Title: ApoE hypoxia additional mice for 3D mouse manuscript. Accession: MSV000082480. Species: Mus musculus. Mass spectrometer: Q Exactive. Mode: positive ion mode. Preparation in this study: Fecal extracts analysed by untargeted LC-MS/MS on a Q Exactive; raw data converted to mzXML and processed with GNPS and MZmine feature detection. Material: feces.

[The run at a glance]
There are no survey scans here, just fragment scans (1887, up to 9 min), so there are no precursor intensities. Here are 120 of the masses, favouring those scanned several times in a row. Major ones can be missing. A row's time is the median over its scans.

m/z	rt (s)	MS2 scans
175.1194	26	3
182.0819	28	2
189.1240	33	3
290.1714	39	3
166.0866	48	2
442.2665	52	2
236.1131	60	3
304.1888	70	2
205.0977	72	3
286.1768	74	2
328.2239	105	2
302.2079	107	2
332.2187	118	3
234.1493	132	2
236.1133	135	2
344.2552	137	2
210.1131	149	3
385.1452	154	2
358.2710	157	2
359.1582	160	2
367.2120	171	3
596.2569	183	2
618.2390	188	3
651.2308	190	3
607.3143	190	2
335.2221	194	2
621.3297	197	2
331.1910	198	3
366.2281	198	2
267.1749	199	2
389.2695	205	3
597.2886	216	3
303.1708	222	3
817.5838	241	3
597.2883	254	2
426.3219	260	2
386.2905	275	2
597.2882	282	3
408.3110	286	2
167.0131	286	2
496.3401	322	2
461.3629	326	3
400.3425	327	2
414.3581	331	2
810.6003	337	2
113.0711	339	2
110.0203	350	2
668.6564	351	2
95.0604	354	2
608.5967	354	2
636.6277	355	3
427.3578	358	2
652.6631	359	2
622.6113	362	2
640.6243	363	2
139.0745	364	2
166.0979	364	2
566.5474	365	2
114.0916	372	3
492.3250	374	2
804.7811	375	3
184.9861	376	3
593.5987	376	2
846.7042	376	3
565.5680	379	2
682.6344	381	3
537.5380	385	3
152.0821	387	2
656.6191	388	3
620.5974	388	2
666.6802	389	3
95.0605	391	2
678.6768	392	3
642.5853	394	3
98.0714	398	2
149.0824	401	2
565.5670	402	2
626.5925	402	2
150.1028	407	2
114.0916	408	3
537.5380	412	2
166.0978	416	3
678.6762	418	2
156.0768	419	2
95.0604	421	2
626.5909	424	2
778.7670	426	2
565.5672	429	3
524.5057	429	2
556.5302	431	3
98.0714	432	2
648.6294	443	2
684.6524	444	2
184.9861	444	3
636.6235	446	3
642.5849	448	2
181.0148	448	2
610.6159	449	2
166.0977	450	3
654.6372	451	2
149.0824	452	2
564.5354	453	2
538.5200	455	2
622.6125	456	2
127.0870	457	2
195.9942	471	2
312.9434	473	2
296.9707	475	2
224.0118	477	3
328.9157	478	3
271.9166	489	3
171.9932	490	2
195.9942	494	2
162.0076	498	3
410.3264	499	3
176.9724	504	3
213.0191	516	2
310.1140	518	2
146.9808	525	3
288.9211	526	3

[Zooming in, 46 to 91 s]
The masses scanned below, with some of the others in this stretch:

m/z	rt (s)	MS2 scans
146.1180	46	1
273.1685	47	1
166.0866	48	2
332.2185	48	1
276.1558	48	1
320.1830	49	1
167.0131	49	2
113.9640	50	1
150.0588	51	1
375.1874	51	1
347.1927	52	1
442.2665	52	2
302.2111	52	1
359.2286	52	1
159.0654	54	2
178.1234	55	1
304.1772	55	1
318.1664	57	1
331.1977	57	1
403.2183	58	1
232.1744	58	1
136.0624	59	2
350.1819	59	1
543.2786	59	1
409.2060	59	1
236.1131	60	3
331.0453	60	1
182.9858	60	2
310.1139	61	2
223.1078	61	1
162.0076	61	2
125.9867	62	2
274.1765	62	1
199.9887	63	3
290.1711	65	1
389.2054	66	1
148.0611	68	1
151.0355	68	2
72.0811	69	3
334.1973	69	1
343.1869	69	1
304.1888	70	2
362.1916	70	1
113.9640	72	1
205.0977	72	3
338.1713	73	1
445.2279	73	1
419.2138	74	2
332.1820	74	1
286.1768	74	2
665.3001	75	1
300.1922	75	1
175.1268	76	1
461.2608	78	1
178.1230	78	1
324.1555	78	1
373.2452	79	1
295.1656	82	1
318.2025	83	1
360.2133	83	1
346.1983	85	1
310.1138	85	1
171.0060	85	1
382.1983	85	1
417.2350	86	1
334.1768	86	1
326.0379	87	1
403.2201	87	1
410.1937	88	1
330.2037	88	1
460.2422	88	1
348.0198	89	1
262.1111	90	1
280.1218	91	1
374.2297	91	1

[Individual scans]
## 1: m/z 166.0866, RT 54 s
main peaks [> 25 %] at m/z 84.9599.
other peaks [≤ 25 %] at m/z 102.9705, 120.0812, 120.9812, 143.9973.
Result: The ion is C9H12NO2+. Some main peaks are unassigned, so the spectrum may be mixed.

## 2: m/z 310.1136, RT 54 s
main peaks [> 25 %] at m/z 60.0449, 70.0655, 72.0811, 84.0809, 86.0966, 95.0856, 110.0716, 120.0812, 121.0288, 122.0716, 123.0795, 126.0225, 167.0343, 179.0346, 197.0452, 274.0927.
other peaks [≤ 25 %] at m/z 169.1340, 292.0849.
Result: C11H20NO9+; most likely C11H19NO9 as [M+H]+. No structure assigned. Confidence 0.86. Class: Organooxygen compounds.
Annotated peaks: 60.0449: C2H6NO+; 70.0655: C4H8N+; 72.0811: C4H10N+; 84.0809: C5H10N+; 86.0966: C5H12N+; 95.0856: C7H11+; 120.0812: C8H10N+; 121.0288: C7H5O2+; 167.0343: C8H7O4+; 179.0346: C9H7O4+; 197.0452: C9H9O5+; 274.0927: C11H16NO7+ loss of 2 H2O

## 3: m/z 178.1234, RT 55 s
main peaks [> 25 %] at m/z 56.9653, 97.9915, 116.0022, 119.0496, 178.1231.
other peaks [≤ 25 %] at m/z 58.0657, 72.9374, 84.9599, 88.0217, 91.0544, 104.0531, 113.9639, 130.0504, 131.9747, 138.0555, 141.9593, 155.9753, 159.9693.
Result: Tentative composition C11H16NO+. This spectrum alone may not be enough to confirm it. Some main peaks are unassigned, so the spectrum may be mixed.

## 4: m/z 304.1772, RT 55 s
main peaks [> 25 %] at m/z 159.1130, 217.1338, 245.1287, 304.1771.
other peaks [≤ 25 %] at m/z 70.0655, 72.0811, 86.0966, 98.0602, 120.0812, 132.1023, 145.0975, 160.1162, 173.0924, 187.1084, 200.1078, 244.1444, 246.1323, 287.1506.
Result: [M+H]+ of C15H21N5O2; probably N=C(N)NCCCC1NC(=O)C(Cc2ccccc2)NC1=O or a near isomer. Confidence 0.73. Class: Carboxylic acids and derivatives.
Annotated peaks: 70.0655: C4H8N+; 72.0811: C4H10N+; 86.0966: C5H12N+; 98.0602: C5H8NO+; 120.0812: C8H10N+; 132.1023: C6H14NO2+; 145.0975: C6H13N2O2+; 159.1130: C7H15N2O2+; 200.1078: C13H14NO+; 217.1338: C13H17N2O+ loss of C2H5N3O; 244.1444: C14H18N3O+ loss of CH4N2O; 245.1287: C14H17N2O2+ loss of CH5N3; 287.1506: C15H19N4O2+ loss of NH3; 304.1771: C15H22N5O2+ precursor

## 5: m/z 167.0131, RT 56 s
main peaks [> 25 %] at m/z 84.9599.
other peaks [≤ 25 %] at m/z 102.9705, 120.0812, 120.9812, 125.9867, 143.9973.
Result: Probably not a sample metabolite as such: calcium adduct ion, CaC5H7N2O2+. Confidence 0.86.

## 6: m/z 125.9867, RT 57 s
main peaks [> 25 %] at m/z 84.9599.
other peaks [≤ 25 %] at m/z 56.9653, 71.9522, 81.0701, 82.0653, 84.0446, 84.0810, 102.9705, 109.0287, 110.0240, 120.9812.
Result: Probably not a sample metabolite as such: calcium adduct ion, CaC3H4NO2+. Confidence 0.65.

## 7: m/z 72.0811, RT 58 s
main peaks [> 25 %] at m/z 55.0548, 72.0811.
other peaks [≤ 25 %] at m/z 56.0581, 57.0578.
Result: Tentative composition C4H10N+. May be an in-source fragment. Confidence 0.87.
Annotated peaks: 55.0548: C4H7+ loss of NH3; 72.0811: C4H10N+ precursor

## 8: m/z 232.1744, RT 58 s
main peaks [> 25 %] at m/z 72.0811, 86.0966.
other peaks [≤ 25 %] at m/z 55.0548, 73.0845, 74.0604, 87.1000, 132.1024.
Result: Tentative composition C11H23N2O3+. What was isolated is the M+1 isotope of that ion. Confidence 0.73.

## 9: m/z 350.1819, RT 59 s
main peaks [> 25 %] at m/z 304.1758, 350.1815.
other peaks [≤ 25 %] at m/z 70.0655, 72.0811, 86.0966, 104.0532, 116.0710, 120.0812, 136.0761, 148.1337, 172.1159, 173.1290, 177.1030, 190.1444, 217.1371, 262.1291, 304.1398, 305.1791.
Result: Tentative composition C15H28NO8+. Confidence 0.51.
Annotated peaks: 70.0655: C4H8N+; 72.0811: C4H10N+; 86.0966: C5H12N+; 116.0710: C5H10NO2+; 120.0812: C8H10N+; 136.0761: C8H10NO+; 148.1337: C7H18NO2+; 190.1444: C9H20NO3+; 262.1291: C11H20NO6+ loss of C4H8O2; 304.1398: C13H22NO7+ loss of C2H6O; 304.1758: C14H26NO6+ loss of CH2O2; 350.1815: C15H28NO8+ precursor

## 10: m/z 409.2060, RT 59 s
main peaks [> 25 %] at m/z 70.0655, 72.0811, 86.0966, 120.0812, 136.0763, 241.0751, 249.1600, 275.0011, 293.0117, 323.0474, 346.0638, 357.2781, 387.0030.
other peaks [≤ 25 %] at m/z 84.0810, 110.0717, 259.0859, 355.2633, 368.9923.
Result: Tentative composition C17H30N4NaO6+. This spectrum alone may not be enough to confirm it. Some main peaks are unassigned, so the spectrum may be mixed.

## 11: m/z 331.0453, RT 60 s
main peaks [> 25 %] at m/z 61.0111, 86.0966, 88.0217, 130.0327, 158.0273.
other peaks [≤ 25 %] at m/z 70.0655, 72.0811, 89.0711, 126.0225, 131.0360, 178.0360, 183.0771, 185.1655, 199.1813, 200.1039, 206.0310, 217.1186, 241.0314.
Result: C9H19N2O5S3+; most likely C9H18N2O5S3 as [M+H]+. No structure assigned. Confidence 0.89. Class: Carboxylic acids and derivatives.
Structure candidates for C9H18N2O5S3 [M+H]+, most likely first: CSCSCC(NC(C)=O)C(=O)NCCS(=O)(=O)O 0.50; other 0.50
Annotated peaks: 61.0111: C2H5S+; 70.0655: C4H8N+; 72.0811: C4H10N+; 86.0966: C5H12N+; 88.0217: C3H6NS+; 89.0711: C3H9N2O+; 126.0225: C2H8NO3S+; 130.0327: C5H8NOS+; 158.0273: C6H8NO2S+; 178.0360: C6H12NOS2+; 206.0310: C7H12NO2S2+; 241.0314: C6H13N2O4S2+ loss of C3H6OS

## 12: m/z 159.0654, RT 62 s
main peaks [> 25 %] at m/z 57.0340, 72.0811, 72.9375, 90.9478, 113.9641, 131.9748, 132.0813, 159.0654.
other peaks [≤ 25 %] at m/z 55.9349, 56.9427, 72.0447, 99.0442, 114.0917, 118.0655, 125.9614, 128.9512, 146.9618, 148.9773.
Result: Tentative composition C7H11O4+. This scan alone may not settle the call. Some main peaks are unassigned, so the spectrum may be mixed.

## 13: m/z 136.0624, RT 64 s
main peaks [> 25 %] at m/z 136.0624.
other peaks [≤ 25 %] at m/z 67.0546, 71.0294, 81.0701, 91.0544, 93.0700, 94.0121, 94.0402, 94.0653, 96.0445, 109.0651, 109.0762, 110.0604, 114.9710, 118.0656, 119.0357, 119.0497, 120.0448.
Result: Tentative composition C5H6N5+.

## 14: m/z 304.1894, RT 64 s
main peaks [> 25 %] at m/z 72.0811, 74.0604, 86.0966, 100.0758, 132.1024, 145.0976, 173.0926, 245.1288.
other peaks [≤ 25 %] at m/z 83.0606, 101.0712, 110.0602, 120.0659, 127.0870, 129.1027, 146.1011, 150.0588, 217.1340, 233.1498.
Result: By mass alone: 132.1024 C6H14NO2+, 129.1027 C6H13N2O+, 127.0870 C6H11N2O+, 120.0659 C4H10NO3+, 110.0602 C6H8NO+, 101.0712 C4H9N2O+, 100.0758 C5H10NO+, 86.0966 C5H12N+, 83.0606 C4H7N2+, 74.0604 C3H8NO+, 72.0811 C4H10N+. Often a marker: 86.0966 (leucine or isoleucine immonium); isomers are possible.

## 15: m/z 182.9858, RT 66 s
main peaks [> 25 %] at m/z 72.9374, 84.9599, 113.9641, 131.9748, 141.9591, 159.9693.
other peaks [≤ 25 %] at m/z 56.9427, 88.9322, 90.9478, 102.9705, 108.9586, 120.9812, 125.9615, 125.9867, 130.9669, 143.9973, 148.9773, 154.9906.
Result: Likely inorganic or metal-containing ion. Confidence 0.80.

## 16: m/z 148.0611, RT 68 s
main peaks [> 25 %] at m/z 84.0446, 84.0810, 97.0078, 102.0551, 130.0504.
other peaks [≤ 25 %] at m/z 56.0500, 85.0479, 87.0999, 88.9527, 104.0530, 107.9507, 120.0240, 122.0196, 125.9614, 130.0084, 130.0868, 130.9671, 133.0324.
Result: [M+H]+ of C5H9NO4, probably glutamic acid, NC(CCC(=O)O)C(=O)O.

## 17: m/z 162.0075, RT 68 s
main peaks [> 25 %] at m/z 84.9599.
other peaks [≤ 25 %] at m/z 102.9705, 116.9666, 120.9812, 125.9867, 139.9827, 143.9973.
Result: Likely inorganic or metal-containing ion. Confidence 0.80.

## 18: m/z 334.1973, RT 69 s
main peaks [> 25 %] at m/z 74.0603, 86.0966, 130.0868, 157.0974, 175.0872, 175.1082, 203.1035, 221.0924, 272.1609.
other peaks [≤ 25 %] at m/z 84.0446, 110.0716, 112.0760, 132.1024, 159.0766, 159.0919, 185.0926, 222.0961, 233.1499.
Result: Tentatively Thr-Thr-Leu, CC(C)CC(NC(=O)C(NC(=O)C(N)C(C)O)C(C)O)C(=O)O or a related isomer (C14H27N3O6, [M+H]+). Confidence 0.51.
Structure candidates for C14H27N3O6 [M+H]+, most likely first: Thr-Thr-Leu, CC(C)CC(NC(=O)C(NC(=O)C(N)C(C)O)C(C)O)C(=O)O 0.19; Thr-Thr-Ile, CCC(C)C(NC(=O)C(NC(=O)C(N)C(C)O)C(C)O)C(=O)O 0.07; other 0.74
Annotated peaks: 74.0603: C3H8NO+; 84.0446: C4H6NO+; 86.0966: C5H12N+; 110.0716: C5H8N3+; 112.0760: C6H10NO+; 130.0868: C6H12NO2+; 132.1024: C6H14NO2+; 157.0974: C7H13N2O2+; 159.0766: C6H11N2O3+; 159.0919: C10H11N2+; 175.0872: C10H11N2O+; 175.1082: C7H15N2O3+; 185.0926: C8H13N2O3+; 203.1035: C8H15N2O4+; 221.0924: C11H13N2O3+; 233.1499: C10H21N2O4+; 272.1609: C12H22N3O4+ loss of C2H6O2

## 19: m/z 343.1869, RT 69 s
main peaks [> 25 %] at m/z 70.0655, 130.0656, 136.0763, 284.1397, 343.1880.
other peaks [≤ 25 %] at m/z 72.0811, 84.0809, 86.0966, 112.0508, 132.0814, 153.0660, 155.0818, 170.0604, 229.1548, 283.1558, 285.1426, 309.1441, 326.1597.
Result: Tentative composition C17H23N6O2+. Confidence 0.66.
Structure candidates for C17H22N6O2 [M+H]+, most likely first: NC(N)=NCCCC1NC(=O)C(Cc2c[nH]c3ccccc23)NC1=O 0.35; other 0.65
Annotated peaks: 70.0655: C4H8N+; 72.0811: C4H10N+; 84.0809: C5H10N+; 86.0966: C5H12N+; 112.0508: C4H6N3O+; 130.0656: C9H8N+; 132.0814: C9H10N+; 136.0763: C8H10NO+; 153.0660: C7H9N2O2+; 155.0818: C7H11N2O2+; 170.0604: C11H8NO+; 283.1558: C16H19N4O+ loss of CH4N2O; 284.1397: C16H18N3O2+ loss of CH5N3; 343.1880: C17H23N6O2+ precursor

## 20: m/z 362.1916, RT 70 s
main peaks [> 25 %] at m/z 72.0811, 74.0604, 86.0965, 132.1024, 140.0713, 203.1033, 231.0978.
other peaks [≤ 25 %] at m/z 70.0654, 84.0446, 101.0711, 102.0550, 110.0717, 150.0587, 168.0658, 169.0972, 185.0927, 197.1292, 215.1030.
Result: C15H28N3O7+; most likely C15H27N3O7 as [M+H]+. No structure assigned. Confidence 0.95.
Structure candidates for C15H27N3O7 [M+H]+, most likely first: Thr-Glu-Leu, CC(C)CC(NC(=O)C(CCC(=O)O)NC(=O)C(N)C(C)O)C(=O)O 0.25; Thr-Glu-Ile, CCC(C)C(NC(=O)C(CCC(=O)O)NC(=O)C(N)C(C)O)C(=O)O 0.09; other 0.66
Annotated peaks: 70.0654: C4H8N+; 72.0811: C4H10N+; 74.0604: C3H8NO+; 84.0446: C4H6NO+; 86.0965: C5H12N+; 101.0711: C4H9N2O+; 102.0550: C4H8NO2+; 110.0717: C5H8N3+; 132.1024: C6H14NO2+; 140.0713: C7H10NO2+; 168.0658: C8H10NO3+; 169.0972: C8H13N2O2+; 185.0927: C8H13N2O3+; 197.1292: C10H17N2O2+; 203.1033: C8H15N2O4+; 215.1030: C9H15N2O4+; 231.0978: C9H15N2O5+

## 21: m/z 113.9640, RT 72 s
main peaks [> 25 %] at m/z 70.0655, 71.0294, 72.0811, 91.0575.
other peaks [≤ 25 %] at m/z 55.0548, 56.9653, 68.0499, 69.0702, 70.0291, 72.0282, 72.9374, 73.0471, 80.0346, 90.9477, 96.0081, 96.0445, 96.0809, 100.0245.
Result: No confident match or formula.

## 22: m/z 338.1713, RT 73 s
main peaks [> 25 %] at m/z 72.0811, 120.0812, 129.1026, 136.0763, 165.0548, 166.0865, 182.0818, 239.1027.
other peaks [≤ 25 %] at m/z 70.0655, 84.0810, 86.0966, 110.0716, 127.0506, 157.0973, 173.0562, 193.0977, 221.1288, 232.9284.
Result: Tentatively Val-Gly-Tyr, CC(C)C(N)C(=O)NCC(=O)NC(Cc1ccc(O)cc1)C(=O)O or a related isomer (C16H23N3O5, [M+H]+). Confidence 0.52.
Structure candidates for C16H23N3O5 [M+H]+, most likely first: Val-Gly-Tyr, CC(C)C(N)C(=O)NCC(=O)NC(Cc1ccc(O)cc1)C(=O)O 0.34; Gly-Val-Tyr, CC(C)C(NC(=O)CN)C(=O)NC(Cc1ccc(O)cc1)C(=O)O 0.08; other 0.58
Annotated peaks: 70.0655: C4H8N+; 72.0811: C4H10N+; 84.0810: C5H10N+; 86.0966: C5H12N+; 110.0716: C5H8N3+; 120.0812: C8H10N+; 127.0506: C5H7N2O2+; 129.1026: C6H13N2O+; 136.0763: C8H10NO+; 157.0973: C7H13N2O2+; 165.0548: C9H9O3+; 166.0865: C9H12NO2+; 173.0562: C6H9N2O4+; 182.0818: C9H12NO3+; 193.0977: C10H13N2O2+; 221.1288: C12H17N2O2+; 239.1027: C11H15N2O4+ loss of C5H9NO

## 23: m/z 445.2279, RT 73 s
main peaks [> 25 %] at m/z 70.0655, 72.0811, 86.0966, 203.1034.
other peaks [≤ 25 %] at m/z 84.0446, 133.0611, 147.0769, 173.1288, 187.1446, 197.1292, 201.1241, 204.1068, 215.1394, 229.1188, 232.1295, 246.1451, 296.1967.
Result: C19H33N4O8+; most likely C19H32N4O8 as [M+H]+. No structure assigned. Confidence 0.78.
Annotated peaks: 70.0655: C4H8N+; 72.0811: C4H10N+; 84.0446: C4H6NO+; 86.0966: C5H12N+; 133.0611: C4H9N2O3+; 147.0769: C5H11N2O3+; 173.1288: C8H17N2O2+; 187.1446: C9H19N2O2+; 197.1292: C10H17N2O2+; 201.1241: C9H17N2O3+; 203.1034: C8H15N2O4+; 215.1394: C10H19N2O3+; 229.1188: C10H17N2O4+; 232.1295: C9H18N3O4+; 246.1451: C10H20N3O4+; 296.1967: C15H26N3O3+

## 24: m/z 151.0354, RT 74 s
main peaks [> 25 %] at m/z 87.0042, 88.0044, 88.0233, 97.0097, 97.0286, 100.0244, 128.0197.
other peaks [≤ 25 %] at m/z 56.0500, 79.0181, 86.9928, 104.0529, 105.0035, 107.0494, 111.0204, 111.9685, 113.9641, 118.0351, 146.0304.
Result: By mass alone: 97.0286 C5H5O2+.

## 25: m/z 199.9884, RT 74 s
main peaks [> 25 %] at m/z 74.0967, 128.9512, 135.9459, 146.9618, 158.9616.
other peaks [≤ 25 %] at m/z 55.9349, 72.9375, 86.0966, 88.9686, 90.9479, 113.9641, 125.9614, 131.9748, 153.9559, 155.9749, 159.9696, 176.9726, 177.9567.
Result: Likely inorganic or metal-containing ion. Confidence 0.80.

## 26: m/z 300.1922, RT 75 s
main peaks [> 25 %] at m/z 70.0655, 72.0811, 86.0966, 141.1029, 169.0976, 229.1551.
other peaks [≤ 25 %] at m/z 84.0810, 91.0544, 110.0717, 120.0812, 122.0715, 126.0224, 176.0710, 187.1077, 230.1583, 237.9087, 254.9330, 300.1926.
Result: Tentatively Ala-Pro-Ile, CCC(C)C(NC(=O)C1CCCN1C(=O)C(C)N)C(=O)O or a related isomer (C14H25N3O4, [M+H]+). Confidence 0.51.
Structure candidates for C14H25N3O4 [M+H]+, most likely first: Ala-Pro-Ile, CCC(C)C(NC(=O)C1CCCN1C(=O)C(C)N)C(=O)O 0.10; Ala-Pro-Leu, CC(C)CC(NC(=O)C1CCCN1C(=O)C(C)N)C(=O)O 0.05; other 0.85
Annotated peaks: 70.0655: C4H8N+; 72.0811: C4H10N+; 84.0810: C5H10N+; 86.0966: C5H12N+; 91.0544: C7H7+; 110.0717: C5H8N3+; 120.0812: C8H10N+; 122.0715: C6H8N3+; 141.1029: C7H13N2O+; 169.0976: C8H13N2O2+; 187.1077: C8H15N2O3+; 229.1551: C11H21N2O3+ loss of C3H5NO; 300.1926: C14H26N3O4+ precursor

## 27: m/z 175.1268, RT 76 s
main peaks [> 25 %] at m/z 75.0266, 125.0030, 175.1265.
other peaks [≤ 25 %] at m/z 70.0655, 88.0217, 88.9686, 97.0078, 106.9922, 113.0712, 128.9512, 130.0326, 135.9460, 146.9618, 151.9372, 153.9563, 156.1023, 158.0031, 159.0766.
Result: Tentative composition C8H19N2S+. Confidence 0.72.
Annotated peaks: 70.0655: C4H8N+; 75.0266: C3H7S+; 88.0217: C3H6NS+ loss of C5H13N; 175.1265: C8H19N2S+ precursor

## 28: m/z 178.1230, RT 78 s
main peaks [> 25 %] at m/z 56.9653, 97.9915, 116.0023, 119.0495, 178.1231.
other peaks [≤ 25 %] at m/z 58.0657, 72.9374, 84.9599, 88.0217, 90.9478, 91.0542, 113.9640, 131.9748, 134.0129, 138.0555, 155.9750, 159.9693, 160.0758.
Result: Tentative composition C11H16NO+. This spectrum alone may not be enough to confirm it. Some main peaks are unassigned, so the spectrum may be mixed.

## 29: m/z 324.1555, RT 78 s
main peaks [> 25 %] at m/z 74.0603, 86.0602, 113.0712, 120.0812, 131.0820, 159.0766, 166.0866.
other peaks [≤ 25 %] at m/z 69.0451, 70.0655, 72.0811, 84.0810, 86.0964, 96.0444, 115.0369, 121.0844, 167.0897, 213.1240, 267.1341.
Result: Tentatively Gly-Thr-Phe, CC(O)C(NC(=O)CN)C(=O)NC(Cc1ccccc1)C(=O)O or a related isomer (C15H21N3O5, [M+H]+). Confidence 0.62. Class: Carboxylic acids and derivatives.
Annotated peaks: 69.0451: C3H5N2+; 70.0655: C4H8N+; 72.0811: C4H10N+; 74.0603: C3H8NO+; 84.0810: C5H10N+; 86.0602: C4H8NO+; 86.0964: C5H12N+; 96.0444: C5H6NO+; 113.0712: C5H9N2O+; 120.0812: C8H10N+; 131.0820: C5H11N2O2+; 159.0766: C6H11N2O3+; 166.0866: C9H12NO2+; 213.1240: C10H17N2O3+; 267.1341: C13H19N2O4+ loss of C2H3NO

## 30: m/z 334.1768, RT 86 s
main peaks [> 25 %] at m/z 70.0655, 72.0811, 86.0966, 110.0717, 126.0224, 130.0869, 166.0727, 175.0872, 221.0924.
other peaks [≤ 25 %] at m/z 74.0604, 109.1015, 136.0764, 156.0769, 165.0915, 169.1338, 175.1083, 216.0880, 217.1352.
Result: C14H28N3O4S+; most likely C14H27N3O4S as [M+H]+. No structure assigned. Confidence 0.71.
Annotated peaks: 70.0655: C4H8N+; 72.0811: C4H10N+; 74.0604: C3H8NO+; 86.0966: C5H12N+; 109.1015: C8H13+; 110.0717: C5H8N3+; 126.0224: C2H8NO3S+; 130.0869: C6H12NO2+; 136.0764: C8H10NO+; 156.0769: C6H10N3O2+; 165.0915: C10H13O2+; 169.1338: C9H17N2O+; 175.0872: C10H11N2O+; 175.1083: C7H15N2O3+

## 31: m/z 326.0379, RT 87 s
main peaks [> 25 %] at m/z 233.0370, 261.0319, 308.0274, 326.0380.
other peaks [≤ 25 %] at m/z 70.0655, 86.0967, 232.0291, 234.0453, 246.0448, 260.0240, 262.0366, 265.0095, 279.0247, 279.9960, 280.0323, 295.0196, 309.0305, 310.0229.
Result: [M+H]+ of C11H11N5O3S2, probably Urothion, CSc1c(C(O)CO)sc2nc3nc(N)[nH]c(=O)c3nc12. Confidence 0.77. Class: Pteridines and derivatives.
Structure candidates for C11H11N5O3S2 [M+H]+, most likely first: Urothion, CSc1c(C(O)CO)sc2nc3nc(N)[nH]c(=O)c3nc12 0.77; other 0.23
Annotated peaks: 70.0655: C4H8N+; 232.0291: C9H6N5OS+ loss of C2H6O2S; 233.0370: C9H7N5OS+•; 234.0453: C9H8N5OS+ loss of C2H4O2S; 246.0448: C10H8N5OS+ loss of CH4O2S; 260.0240: C10H6N5O2S+; 261.0319: C10H7N5O2S+•; 279.0247: C10H9N5OS2+•; 279.9960: C9H6N5O2S2+ loss of C2H6O; 280.0323: C10H10N5OS2+ loss of CH2O2; 295.0196: C10H9N5O2S2+•; 308.0274: C11H10N5O2S2+ loss of H2O; 326.0380: C11H12N5O3S2+ precursor

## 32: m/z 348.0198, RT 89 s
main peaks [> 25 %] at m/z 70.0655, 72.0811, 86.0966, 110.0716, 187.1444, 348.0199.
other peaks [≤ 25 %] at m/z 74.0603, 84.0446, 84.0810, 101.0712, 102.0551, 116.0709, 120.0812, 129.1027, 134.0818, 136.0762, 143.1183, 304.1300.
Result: Comes out with scan 31, and the two masses fit one molecule, C11H11N5O3S2, as [M+H]+ there and [M+Na]+ here. The ion is then C11H11N5NaO3S2+.

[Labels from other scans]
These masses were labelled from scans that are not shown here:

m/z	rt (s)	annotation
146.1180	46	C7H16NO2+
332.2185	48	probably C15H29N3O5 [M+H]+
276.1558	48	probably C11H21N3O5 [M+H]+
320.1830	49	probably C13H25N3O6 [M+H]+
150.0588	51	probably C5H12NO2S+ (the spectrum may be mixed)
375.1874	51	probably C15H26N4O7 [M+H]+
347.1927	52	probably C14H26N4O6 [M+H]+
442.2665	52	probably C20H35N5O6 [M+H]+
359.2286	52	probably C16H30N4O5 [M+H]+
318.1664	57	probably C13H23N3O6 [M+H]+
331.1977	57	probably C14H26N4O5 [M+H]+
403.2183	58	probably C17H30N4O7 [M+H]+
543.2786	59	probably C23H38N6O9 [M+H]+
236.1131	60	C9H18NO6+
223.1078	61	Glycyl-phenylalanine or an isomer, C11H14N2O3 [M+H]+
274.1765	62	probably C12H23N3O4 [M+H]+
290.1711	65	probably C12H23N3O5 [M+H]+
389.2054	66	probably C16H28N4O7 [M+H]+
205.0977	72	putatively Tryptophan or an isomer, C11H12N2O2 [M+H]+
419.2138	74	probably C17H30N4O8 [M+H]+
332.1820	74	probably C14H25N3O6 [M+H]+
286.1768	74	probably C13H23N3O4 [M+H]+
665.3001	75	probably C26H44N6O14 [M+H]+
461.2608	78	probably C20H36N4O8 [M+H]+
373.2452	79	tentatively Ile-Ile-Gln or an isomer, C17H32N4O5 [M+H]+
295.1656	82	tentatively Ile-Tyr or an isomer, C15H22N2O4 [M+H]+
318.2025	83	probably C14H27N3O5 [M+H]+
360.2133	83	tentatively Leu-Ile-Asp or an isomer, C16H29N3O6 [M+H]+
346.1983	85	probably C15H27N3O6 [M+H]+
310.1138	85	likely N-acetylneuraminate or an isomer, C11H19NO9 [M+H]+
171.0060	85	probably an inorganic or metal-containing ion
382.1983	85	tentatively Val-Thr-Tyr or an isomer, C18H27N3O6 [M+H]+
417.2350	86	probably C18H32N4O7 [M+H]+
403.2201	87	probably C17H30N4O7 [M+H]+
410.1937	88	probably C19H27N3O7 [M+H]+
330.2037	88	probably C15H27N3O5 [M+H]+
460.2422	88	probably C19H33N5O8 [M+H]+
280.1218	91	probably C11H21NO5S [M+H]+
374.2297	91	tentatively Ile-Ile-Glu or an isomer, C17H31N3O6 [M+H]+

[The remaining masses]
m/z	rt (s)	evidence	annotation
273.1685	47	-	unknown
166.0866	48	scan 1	probably C9H12NO2+ (the spectrum may be mixed)
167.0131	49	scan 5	probably a calcium adduct ion
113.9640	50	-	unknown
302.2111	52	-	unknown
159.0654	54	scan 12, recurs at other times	tentatively C7H11O4+ (the spectrum may be mixed) (perhaps background, or a peak's tail)
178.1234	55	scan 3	tentatively C11H16NO+ (the spectrum may be mixed)
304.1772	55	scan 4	likely N=C(N)NCCCC1NC(=O)C(Cc2ccccc2)NC1=O or an isomer, C15H21N5O2 [M+H]+
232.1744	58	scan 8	perhaps an isotope peak of C11H23N2O3+
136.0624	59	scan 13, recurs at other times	tentatively C5H6N5+ (perhaps background, or a peak's tail)
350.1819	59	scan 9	tentatively C15H28NO8+
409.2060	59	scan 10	tentatively C17H30N4NaO6+ (the spectrum may be mixed)
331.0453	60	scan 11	probably C9H18N2O5S3 [M+H]+
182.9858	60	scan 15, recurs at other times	probably an inorganic or metal-containing ion (perhaps background, or a peak's tail)
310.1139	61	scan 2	probably C11H19NO9 [M+H]+
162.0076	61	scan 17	probably an inorganic or metal-containing ion
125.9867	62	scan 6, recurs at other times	probably a calcium adduct ion (perhaps background, or a peak's tail)
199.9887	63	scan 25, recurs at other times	probably an inorganic or metal-containing ion (perhaps background, or a peak's tail)
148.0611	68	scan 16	likely glutamic acid, C5H9NO4 [M+H]+
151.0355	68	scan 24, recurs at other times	unknown (perhaps background, or a peak's tail)
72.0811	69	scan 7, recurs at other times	tentatively C4H10N+ (perhaps background, or a peak's tail)
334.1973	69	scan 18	tentatively Thr-Thr-Leu or an isomer, C14H27N3O6 [M+H]+
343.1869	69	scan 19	tentatively C17H23N6O2+
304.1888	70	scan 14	unknown
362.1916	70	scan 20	probably C15H27N3O7 [M+H]+
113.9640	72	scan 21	unknown
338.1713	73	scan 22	tentatively Val-Gly-Tyr or an isomer, C16H23N3O5 [M+H]+
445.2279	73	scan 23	probably C19H32N4O8 [M+H]+
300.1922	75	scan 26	tentatively Ala-Pro-Ile or an isomer, C14H25N3O4 [M+H]+
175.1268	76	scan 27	tentatively C8H19N2S+
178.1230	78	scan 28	tentatively C11H16NO+ (the spectrum may be mixed)
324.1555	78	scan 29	tentatively Gly-Thr-Phe or an isomer, C15H21N3O5 [M+H]+
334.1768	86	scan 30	probably C14H27N3O4S [M+H]+
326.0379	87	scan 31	likely Urothion, C11H11N5O3S2 [M+H]+
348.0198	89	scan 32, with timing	probably [M+Na]+ of the molecule that gives 326.0379 (likely Urothion)
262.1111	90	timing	probably [M+H-H2O]+ of the molecule that gives 280.1218 (C11H21NO5S)

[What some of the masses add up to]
- At 87 s, 2 masses probably come from one molecule, likely Urothion (C11H11N5O3S2): 326.0379 [M+H]+ and 348.0198 [M+Na]+.
- At 91 s, 2 masses probably come from one molecule, C11H21NO5S: 280.1218 [M+H]+ and 262.1111 [M+H-H2O]+.